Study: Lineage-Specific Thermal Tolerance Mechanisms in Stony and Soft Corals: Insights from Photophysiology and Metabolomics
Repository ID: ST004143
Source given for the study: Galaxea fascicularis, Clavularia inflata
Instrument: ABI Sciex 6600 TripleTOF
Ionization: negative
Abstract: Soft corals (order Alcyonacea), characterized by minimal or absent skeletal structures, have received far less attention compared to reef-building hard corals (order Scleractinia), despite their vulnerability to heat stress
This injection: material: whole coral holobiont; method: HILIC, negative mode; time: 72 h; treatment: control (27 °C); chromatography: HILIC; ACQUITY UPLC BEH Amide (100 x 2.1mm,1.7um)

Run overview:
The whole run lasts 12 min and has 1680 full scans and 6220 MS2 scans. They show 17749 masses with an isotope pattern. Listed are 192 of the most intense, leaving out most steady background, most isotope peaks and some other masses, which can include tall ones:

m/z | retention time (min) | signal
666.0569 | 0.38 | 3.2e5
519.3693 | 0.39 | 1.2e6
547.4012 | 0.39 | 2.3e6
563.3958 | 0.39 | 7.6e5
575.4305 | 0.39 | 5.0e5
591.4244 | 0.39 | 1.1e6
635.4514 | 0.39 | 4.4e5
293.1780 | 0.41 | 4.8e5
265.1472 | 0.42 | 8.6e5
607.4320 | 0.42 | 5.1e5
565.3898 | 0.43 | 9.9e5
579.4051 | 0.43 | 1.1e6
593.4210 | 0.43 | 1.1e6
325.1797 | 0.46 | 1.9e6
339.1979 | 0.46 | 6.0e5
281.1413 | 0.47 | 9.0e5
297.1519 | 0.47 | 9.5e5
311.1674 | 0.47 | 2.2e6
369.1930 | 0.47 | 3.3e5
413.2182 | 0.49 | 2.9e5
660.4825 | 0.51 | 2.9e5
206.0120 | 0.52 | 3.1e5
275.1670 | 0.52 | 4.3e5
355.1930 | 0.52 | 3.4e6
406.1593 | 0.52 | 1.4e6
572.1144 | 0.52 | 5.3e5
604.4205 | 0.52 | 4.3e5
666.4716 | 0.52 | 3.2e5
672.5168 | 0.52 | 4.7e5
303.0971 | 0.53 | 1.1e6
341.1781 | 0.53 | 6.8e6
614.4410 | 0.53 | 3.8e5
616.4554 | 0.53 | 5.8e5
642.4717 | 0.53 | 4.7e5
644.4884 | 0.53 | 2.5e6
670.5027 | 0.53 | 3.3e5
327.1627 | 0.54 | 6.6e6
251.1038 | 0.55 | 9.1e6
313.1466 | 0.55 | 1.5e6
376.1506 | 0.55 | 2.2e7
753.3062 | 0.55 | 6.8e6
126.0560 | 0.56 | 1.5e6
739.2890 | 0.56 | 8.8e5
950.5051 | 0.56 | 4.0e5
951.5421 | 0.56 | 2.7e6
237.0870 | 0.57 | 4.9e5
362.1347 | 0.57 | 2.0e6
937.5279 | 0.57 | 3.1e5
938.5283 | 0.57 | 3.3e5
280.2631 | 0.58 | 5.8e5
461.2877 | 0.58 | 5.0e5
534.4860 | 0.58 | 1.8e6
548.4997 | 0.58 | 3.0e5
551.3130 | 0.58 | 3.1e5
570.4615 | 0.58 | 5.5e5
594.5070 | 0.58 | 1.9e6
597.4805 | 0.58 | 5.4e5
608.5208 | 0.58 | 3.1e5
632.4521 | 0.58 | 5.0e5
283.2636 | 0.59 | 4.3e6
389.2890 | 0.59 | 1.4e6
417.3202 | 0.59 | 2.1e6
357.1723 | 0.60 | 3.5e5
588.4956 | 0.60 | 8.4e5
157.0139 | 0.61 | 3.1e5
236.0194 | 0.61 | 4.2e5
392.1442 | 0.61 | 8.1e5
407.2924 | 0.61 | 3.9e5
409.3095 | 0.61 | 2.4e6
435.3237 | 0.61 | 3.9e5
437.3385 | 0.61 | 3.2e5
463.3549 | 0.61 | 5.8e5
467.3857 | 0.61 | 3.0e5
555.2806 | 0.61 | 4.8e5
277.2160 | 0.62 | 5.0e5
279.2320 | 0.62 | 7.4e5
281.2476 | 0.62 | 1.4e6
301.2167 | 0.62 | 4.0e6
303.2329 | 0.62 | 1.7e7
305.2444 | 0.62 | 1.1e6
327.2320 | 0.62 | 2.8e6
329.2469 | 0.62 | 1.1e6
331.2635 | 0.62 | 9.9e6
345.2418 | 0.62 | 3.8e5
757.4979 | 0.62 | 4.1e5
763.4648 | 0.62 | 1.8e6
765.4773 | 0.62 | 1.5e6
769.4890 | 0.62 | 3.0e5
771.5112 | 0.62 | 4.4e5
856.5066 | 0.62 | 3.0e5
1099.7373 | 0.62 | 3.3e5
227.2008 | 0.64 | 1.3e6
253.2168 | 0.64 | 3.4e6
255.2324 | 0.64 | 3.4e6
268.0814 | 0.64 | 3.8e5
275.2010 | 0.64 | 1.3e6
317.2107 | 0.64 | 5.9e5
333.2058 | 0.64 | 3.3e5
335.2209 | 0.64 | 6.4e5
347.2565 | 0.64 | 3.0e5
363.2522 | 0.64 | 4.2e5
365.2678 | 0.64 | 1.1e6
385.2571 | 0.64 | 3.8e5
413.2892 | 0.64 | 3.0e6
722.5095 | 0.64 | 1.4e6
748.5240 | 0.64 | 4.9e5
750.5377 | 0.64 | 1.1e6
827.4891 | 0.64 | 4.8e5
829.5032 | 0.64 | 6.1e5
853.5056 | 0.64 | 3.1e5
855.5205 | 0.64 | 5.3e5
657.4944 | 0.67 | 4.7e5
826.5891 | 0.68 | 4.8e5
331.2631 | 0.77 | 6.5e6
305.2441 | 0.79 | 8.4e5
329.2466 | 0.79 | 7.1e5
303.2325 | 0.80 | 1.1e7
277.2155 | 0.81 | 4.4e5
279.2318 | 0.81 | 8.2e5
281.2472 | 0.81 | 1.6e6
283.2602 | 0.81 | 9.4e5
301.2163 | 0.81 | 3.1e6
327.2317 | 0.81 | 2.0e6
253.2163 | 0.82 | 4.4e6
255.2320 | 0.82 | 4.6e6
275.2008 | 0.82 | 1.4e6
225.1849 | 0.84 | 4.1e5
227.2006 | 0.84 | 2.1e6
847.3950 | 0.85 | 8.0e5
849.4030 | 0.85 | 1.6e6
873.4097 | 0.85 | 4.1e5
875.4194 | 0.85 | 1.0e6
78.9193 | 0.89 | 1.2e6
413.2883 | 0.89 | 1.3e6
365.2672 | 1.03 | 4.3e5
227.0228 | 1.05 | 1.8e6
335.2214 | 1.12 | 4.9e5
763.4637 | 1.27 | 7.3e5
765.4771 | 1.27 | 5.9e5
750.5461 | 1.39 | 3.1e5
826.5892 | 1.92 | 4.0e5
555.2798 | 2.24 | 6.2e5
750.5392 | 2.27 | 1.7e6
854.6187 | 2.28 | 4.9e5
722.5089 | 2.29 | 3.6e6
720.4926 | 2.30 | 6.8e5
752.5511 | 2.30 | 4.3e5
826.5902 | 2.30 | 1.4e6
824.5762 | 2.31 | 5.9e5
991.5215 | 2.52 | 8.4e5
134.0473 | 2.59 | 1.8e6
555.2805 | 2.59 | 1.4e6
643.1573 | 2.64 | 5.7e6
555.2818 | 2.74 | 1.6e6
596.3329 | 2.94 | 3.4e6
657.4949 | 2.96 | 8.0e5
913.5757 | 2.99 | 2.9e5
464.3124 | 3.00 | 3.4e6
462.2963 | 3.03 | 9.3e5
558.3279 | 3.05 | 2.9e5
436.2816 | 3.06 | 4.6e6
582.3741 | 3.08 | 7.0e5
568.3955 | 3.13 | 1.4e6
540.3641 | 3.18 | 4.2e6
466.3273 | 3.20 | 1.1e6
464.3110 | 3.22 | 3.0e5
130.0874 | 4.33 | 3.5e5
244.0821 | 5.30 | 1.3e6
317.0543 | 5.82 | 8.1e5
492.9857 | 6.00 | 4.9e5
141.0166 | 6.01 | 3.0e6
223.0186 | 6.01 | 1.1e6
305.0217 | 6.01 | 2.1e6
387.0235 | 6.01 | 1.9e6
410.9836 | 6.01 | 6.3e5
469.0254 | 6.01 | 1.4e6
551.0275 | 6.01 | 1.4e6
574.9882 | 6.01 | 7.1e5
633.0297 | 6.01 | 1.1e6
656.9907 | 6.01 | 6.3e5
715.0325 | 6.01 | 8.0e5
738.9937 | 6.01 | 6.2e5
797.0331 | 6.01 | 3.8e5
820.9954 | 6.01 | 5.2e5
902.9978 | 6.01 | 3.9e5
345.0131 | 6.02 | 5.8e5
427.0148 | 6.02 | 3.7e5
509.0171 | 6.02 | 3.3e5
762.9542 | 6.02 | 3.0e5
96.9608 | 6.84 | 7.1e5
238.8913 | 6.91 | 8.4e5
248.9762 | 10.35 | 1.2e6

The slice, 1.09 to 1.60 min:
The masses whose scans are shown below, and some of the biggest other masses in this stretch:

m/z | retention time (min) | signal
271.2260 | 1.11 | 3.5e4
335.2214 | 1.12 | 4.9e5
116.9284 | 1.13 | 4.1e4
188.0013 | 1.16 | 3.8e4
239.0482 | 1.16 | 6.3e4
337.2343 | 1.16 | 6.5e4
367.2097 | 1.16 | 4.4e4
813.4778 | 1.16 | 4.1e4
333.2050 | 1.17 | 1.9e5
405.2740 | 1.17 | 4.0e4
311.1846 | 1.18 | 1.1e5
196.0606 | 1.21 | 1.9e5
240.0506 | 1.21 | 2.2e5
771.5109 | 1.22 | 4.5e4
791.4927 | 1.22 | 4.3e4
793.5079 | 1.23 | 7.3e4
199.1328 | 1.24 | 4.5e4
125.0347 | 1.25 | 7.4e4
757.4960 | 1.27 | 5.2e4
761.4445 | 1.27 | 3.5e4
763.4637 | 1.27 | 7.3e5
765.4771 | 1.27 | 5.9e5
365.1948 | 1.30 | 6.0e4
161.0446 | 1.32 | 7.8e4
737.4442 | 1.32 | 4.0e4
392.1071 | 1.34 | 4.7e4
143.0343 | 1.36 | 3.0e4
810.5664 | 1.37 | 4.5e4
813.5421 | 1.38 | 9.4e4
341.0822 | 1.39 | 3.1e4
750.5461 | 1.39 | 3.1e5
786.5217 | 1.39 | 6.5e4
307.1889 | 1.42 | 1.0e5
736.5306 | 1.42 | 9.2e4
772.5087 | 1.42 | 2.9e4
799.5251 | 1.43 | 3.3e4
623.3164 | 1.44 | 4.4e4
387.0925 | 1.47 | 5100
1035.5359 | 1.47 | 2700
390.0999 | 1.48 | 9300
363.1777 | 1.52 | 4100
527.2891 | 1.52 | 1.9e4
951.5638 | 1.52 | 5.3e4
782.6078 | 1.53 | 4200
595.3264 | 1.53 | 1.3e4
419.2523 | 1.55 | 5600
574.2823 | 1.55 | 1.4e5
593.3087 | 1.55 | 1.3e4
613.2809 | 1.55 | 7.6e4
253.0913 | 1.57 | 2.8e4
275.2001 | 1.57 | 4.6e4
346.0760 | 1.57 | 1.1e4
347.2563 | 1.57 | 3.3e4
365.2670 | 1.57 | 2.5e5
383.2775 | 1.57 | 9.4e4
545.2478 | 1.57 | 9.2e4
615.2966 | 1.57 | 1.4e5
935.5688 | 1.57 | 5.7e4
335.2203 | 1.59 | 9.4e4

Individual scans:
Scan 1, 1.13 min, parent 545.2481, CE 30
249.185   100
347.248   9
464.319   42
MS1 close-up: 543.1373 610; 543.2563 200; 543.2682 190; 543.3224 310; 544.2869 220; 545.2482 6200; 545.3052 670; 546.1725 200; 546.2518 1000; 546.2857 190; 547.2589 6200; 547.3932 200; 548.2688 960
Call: Tentatively the lipid MGMG 18:5 (C27H42O9, [M+Cl]-). Another ion of the same compound would help confirm this.

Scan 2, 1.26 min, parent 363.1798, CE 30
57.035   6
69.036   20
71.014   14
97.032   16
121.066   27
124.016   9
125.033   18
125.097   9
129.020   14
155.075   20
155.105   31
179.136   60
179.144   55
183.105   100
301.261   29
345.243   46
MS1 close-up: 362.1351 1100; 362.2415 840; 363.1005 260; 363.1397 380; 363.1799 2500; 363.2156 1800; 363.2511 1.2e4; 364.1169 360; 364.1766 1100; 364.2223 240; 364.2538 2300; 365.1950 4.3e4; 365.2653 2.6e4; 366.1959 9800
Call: Tentative composition C20H27O6-. Much of the strong signal is not assigned to this ion. The spectrum may be mixed.

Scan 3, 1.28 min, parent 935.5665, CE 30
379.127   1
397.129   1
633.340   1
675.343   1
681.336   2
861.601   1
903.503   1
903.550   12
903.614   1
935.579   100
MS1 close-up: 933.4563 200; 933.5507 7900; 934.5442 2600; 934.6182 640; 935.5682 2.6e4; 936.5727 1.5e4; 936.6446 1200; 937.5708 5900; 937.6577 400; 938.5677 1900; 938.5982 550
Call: Tentative composition C48H89O13P2-. A better scan would help confirm this.
Candidates for C48H90O13P2 [M-H]-, with the chance of each: CCCCCC=CCC=CCC=CCCCCC(=O)OCC(COP(=O)(O)OCC(O)COP(=O)(O)O)OC(=O)CCCCCCCCCCCCCCCCCCCCCCC, p=18%; CCCCCC=CCC=CCC=CCCCCC(=O)OC(COC(=O)CCCCCCCCCCCCCCCCCCCCCCC)COP(=O)(O)OCC(O)COP(=O)(O)O, p=5%; CCCCCC=CCC=CCC=CCCCCCCCCC(=O)OCC(COP(=O)(O)OCC(O)COP(=O)(O)O)OC(=O)CCCCCCCCCCCCCCCCCCC, p=3%; none of these, p=74%

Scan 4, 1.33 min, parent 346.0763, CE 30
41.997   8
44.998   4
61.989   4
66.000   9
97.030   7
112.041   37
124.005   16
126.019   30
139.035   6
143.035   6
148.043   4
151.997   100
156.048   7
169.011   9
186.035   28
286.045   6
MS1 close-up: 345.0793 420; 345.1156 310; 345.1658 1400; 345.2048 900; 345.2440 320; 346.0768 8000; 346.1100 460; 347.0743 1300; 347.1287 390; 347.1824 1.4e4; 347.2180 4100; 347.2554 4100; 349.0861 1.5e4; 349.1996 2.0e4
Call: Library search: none. No confident formula. Low-mass fragments fit 112.041 C5H6NO2-.

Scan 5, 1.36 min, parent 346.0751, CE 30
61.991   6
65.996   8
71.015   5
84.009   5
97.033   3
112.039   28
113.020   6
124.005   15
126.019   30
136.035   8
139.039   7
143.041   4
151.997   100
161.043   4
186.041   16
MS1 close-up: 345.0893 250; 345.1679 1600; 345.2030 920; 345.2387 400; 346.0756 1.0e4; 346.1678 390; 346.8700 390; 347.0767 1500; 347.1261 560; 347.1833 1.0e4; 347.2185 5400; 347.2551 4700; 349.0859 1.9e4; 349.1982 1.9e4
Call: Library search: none. No confident formula. Low-mass fragments fit 84.009 C3H2NO2-, 71.015 C3H3O2-.

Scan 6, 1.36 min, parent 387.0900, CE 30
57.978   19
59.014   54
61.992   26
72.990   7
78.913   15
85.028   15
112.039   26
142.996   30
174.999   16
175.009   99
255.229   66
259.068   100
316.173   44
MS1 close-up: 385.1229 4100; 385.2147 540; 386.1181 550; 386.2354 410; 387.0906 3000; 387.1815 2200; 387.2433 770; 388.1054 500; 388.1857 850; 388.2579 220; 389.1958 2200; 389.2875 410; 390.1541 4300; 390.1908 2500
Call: Ion formula C12H23N2O8S2-; adduct and structure open. Another ion of the same compound would help confirm this.

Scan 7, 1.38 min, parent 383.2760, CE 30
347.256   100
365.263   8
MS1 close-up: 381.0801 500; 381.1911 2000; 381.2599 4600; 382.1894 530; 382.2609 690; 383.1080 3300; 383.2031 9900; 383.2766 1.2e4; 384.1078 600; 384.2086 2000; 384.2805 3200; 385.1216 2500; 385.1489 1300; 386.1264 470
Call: Likely formula C22H40O5 ([M-H]-, ion C22H39O5-). Class: Fatty Acyls.
Candidates for C22H40O5 [M-H]-, with the chance of each: CCCCC(C)(O)CC=CC1C(O)CC(=O)C1CCCCCCC(O)CO, p=7%; CCCCC(C)CC(O)CCC1C(O)CC(=O)C1CCCCCCC(=O)O (in silico), p=4%; none of these, p=89%

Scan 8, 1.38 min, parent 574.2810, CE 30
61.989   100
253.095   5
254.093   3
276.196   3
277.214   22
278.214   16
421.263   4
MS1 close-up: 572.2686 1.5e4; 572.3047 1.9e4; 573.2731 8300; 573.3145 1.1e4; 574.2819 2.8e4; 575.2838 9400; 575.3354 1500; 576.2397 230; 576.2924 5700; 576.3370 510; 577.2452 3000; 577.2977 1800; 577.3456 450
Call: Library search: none. Candidate ion formulas, none certain: C27H44NO12-, score 0.34; C34H40NO7-, score 0.29.

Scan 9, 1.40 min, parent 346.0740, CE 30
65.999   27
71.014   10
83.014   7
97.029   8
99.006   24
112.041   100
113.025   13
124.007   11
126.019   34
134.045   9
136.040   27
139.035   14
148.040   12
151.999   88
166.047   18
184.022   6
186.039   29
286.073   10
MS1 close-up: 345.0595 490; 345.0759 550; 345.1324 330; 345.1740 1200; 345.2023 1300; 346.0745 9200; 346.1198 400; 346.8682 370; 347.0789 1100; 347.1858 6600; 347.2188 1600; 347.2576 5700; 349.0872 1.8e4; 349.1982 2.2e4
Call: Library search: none. No confident formula. Low-mass fragments fit 113.025 C5H5O3-, 83.014 C4H3O2-, 71.014 C3H3O2-.

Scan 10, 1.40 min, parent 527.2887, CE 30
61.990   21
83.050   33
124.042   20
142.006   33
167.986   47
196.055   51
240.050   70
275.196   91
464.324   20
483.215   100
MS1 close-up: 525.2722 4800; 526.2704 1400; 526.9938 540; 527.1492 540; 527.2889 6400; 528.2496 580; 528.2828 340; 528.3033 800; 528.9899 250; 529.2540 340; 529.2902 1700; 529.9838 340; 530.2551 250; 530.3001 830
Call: Tentative composition C27H43O10-. Another ion of the same compound would help confirm this.

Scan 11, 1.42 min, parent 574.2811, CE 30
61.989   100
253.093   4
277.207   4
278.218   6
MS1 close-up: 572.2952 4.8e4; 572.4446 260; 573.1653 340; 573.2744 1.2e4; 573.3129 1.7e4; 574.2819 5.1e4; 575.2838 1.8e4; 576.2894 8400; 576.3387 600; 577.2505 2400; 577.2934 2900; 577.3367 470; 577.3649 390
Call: Tentative composition C25H50ClNO9P-. Another ion of the same compound would help confirm this.

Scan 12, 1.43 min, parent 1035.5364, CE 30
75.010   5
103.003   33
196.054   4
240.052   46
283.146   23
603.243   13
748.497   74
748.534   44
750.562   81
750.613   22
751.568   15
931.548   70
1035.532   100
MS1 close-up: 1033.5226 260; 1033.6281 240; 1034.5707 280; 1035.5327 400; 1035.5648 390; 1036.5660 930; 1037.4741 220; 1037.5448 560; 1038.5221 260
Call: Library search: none. No confident formula. Low-mass fragments fit 103.003 C3H3O4-, 75.010 C2H3O3-. The spectrum may be mixed.

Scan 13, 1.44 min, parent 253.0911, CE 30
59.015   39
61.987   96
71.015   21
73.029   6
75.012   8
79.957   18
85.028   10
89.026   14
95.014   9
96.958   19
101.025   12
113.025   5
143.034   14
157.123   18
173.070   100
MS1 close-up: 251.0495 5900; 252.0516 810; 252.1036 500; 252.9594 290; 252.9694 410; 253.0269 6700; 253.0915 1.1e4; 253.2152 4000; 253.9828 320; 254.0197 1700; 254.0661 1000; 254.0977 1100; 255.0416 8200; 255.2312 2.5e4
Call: Tentative composition C9H17O8-. This spectrum alone may not be enough to confirm it. Much of the strong signal is not assigned to this ion. The spectrum may be mixed.

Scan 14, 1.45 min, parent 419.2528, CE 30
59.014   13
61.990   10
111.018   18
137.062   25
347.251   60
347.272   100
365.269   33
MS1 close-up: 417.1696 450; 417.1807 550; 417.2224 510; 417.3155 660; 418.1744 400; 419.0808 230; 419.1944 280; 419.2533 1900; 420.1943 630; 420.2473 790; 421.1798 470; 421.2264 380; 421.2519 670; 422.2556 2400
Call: Elutes with scan 7, and together they fit one molecule, C22H40O5, as [M-H]- there and [M+Cl]- here. That would make the ion C22H40ClO5-.

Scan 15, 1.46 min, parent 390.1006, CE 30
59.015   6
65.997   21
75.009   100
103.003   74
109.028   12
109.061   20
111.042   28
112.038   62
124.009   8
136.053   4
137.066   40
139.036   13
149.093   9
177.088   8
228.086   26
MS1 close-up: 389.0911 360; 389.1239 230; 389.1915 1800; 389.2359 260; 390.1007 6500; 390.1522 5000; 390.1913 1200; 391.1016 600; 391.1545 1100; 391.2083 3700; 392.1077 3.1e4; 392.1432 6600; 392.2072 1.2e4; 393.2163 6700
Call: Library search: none. No confident formula. Mass differences fit C12H20O10 to 65.997. Low-mass fragments fit 103.003 C3H3O4-, 75.009 C2H3O3-, 59.015 C2H3O2-.

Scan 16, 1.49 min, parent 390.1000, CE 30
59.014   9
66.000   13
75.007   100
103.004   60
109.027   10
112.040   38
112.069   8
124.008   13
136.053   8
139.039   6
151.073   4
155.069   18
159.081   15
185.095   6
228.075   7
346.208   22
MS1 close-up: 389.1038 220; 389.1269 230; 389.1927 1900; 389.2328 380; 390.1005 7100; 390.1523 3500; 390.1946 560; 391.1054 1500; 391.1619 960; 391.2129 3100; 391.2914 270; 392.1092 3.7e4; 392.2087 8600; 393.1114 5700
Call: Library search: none. No confident formula. Low-mass fragments fit 75.007 C2H3O3-, 59.014 C2H3O2-.

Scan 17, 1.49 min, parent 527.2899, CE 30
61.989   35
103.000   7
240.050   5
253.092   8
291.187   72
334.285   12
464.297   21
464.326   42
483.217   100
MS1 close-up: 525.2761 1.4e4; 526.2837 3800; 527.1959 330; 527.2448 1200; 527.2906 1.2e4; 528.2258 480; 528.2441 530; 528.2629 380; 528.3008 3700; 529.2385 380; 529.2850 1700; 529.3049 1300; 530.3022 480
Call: Tentative composition C27H43O10-. Another ion of the same compound would help confirm this.

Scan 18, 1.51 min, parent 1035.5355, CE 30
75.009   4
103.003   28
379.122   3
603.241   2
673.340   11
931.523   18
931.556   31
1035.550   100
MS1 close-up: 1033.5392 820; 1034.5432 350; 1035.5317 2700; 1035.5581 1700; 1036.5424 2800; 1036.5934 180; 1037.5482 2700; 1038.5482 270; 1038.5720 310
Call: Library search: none. No confident formula. Low-mass fragments fit 103.003 C3H3O4-, 75.009 C2H3O3-.

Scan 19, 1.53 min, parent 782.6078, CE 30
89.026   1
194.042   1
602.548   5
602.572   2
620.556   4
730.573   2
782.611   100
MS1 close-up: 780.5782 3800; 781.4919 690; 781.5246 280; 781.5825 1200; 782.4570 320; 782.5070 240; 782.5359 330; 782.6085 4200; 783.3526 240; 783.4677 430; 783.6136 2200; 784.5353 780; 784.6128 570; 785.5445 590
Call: Probably HexCer 39:2;O3, C45H85NO9, as [M-H]-.

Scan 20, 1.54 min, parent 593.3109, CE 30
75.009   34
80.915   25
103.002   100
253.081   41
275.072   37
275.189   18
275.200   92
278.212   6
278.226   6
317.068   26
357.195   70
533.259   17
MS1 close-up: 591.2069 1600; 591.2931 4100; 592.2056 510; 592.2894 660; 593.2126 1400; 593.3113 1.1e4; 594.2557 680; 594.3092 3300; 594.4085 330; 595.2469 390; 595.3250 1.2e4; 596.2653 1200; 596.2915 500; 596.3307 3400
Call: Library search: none. No confident formula. Low-mass fragments fit 103.002 C3H3O4-, 75.009 C2H3O3-.

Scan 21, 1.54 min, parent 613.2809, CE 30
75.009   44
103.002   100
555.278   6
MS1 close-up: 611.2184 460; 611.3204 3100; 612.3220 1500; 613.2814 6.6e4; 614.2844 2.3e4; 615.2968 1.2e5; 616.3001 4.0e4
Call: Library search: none. Candidate ion formulas, none certain: C23H50O16P-, score 0.18. Low-mass fragments fit 103.002 C3H3O4-, 75.009 C2H3O3-.

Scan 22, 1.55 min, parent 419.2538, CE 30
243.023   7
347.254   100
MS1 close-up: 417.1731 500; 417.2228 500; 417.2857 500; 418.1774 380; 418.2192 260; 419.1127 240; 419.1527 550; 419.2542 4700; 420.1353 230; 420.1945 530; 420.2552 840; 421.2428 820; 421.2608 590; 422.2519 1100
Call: Elutes with scan 7, and together they fit one molecule, C22H40O5, as [M-H]- there and [M+Cl]- here. So this ion is probably C22H40ClO5-.

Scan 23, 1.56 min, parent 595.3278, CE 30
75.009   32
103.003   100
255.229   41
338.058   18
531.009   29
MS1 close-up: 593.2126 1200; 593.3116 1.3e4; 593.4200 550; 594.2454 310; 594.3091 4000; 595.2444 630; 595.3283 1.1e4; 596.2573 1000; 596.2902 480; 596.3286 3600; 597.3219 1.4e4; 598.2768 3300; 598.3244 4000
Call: Tentatively the lipid LPG 20:2 (C26H49O9P, [M+CH3COO]-). Another ion of the same compound would help confirm this.

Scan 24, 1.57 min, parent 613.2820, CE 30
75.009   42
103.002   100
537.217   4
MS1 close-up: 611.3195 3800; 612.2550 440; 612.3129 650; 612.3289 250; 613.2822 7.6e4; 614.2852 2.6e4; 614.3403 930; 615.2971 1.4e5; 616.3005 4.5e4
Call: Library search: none. No confident formula. Low-mass fragments fit 103.002 C3H3O4-, 75.009 C2H3O3-.

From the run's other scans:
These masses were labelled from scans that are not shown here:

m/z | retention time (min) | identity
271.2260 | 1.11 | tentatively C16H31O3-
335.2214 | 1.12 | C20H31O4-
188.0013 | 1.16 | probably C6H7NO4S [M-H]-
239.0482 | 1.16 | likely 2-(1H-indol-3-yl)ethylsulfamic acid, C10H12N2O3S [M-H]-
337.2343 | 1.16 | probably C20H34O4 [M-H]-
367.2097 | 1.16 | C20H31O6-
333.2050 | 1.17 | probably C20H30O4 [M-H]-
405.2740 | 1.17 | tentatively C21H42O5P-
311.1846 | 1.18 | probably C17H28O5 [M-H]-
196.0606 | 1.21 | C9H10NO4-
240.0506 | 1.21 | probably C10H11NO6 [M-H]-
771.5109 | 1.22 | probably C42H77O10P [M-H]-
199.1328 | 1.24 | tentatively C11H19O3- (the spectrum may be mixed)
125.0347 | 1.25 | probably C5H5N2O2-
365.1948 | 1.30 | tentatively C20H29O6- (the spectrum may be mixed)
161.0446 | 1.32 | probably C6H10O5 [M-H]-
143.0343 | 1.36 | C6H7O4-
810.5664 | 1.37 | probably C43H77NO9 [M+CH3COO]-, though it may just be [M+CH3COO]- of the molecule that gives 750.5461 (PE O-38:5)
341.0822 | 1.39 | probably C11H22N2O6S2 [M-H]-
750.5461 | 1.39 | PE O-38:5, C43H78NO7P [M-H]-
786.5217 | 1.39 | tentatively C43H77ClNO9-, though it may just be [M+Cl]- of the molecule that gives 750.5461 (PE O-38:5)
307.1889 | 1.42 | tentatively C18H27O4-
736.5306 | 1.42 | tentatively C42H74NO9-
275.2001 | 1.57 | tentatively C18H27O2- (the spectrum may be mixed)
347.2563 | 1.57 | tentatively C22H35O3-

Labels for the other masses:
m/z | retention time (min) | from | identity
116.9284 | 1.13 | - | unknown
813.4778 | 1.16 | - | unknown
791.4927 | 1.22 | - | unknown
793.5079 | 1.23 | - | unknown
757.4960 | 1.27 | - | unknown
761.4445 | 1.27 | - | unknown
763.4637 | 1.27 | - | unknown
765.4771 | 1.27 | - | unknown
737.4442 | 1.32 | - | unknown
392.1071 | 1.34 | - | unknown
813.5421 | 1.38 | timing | probably [M+NO3]- of the molecule that gives 750.5461 (PE O-38:5)
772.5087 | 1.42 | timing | probably [M+Cl]- of the molecule that gives 736.5306 (tentatively C42H75NO9)
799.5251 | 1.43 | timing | probably [M+NO3]- of the molecule that gives 736.5306 (tentatively C42H75NO9)
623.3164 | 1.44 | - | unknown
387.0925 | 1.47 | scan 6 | probably C12H23N2O8S2-
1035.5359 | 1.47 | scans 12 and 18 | unknown
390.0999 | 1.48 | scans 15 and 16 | unknown
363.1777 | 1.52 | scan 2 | tentatively C20H27O6- (the spectrum may be mixed)
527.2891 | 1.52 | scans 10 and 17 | tentatively C27H43O10-
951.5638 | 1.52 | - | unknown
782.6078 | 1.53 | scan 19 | likely HexCer 39:2;O3, C45H85NO9 [M-H]-
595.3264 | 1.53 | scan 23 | tentatively LPG 20:2, C26H49O9P [M+CH3COO]-
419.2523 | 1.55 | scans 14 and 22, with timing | probably [M+Cl]- of the molecule that gives 383.2775 (C22H40O5)
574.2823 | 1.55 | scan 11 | tentatively C25H50ClNO9P-
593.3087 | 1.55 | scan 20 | unknown
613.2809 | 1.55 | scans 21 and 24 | unknown
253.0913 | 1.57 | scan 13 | tentatively C9H17O8- (the spectrum may be mixed)
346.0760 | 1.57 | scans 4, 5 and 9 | unknown
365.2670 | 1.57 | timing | probably [M-H-H2O]- of the molecule that gives 383.2775 (C22H40O5)
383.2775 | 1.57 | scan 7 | probably C22H40O5 [M-H]-
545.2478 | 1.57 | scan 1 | tentatively MGMG 18:5, C27H42O9 [M+Cl]-
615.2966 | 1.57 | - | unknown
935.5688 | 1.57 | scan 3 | tentatively C48H89O13P2-
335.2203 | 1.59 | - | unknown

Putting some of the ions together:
- At 1.39 min, 2 masses probably come from one molecule, PE O-38:5 (C43H78NO7P): 750.5461 [M-H]- and 813.5421 [M+NO3]-.
- At 1.42 min, 3 masses probably come from one molecule, C42H75NO9: 736.5306 [M-H]-, 772.5087 [M+Cl]- and 799.5251 [M+NO3]-.
- At 1.57 min, 3 masses probably come from one molecule, C22H40O5: 383.2775 [M-H]-, 419.2523 [M+Cl]- and 365.2670 [M-H-H2O]-.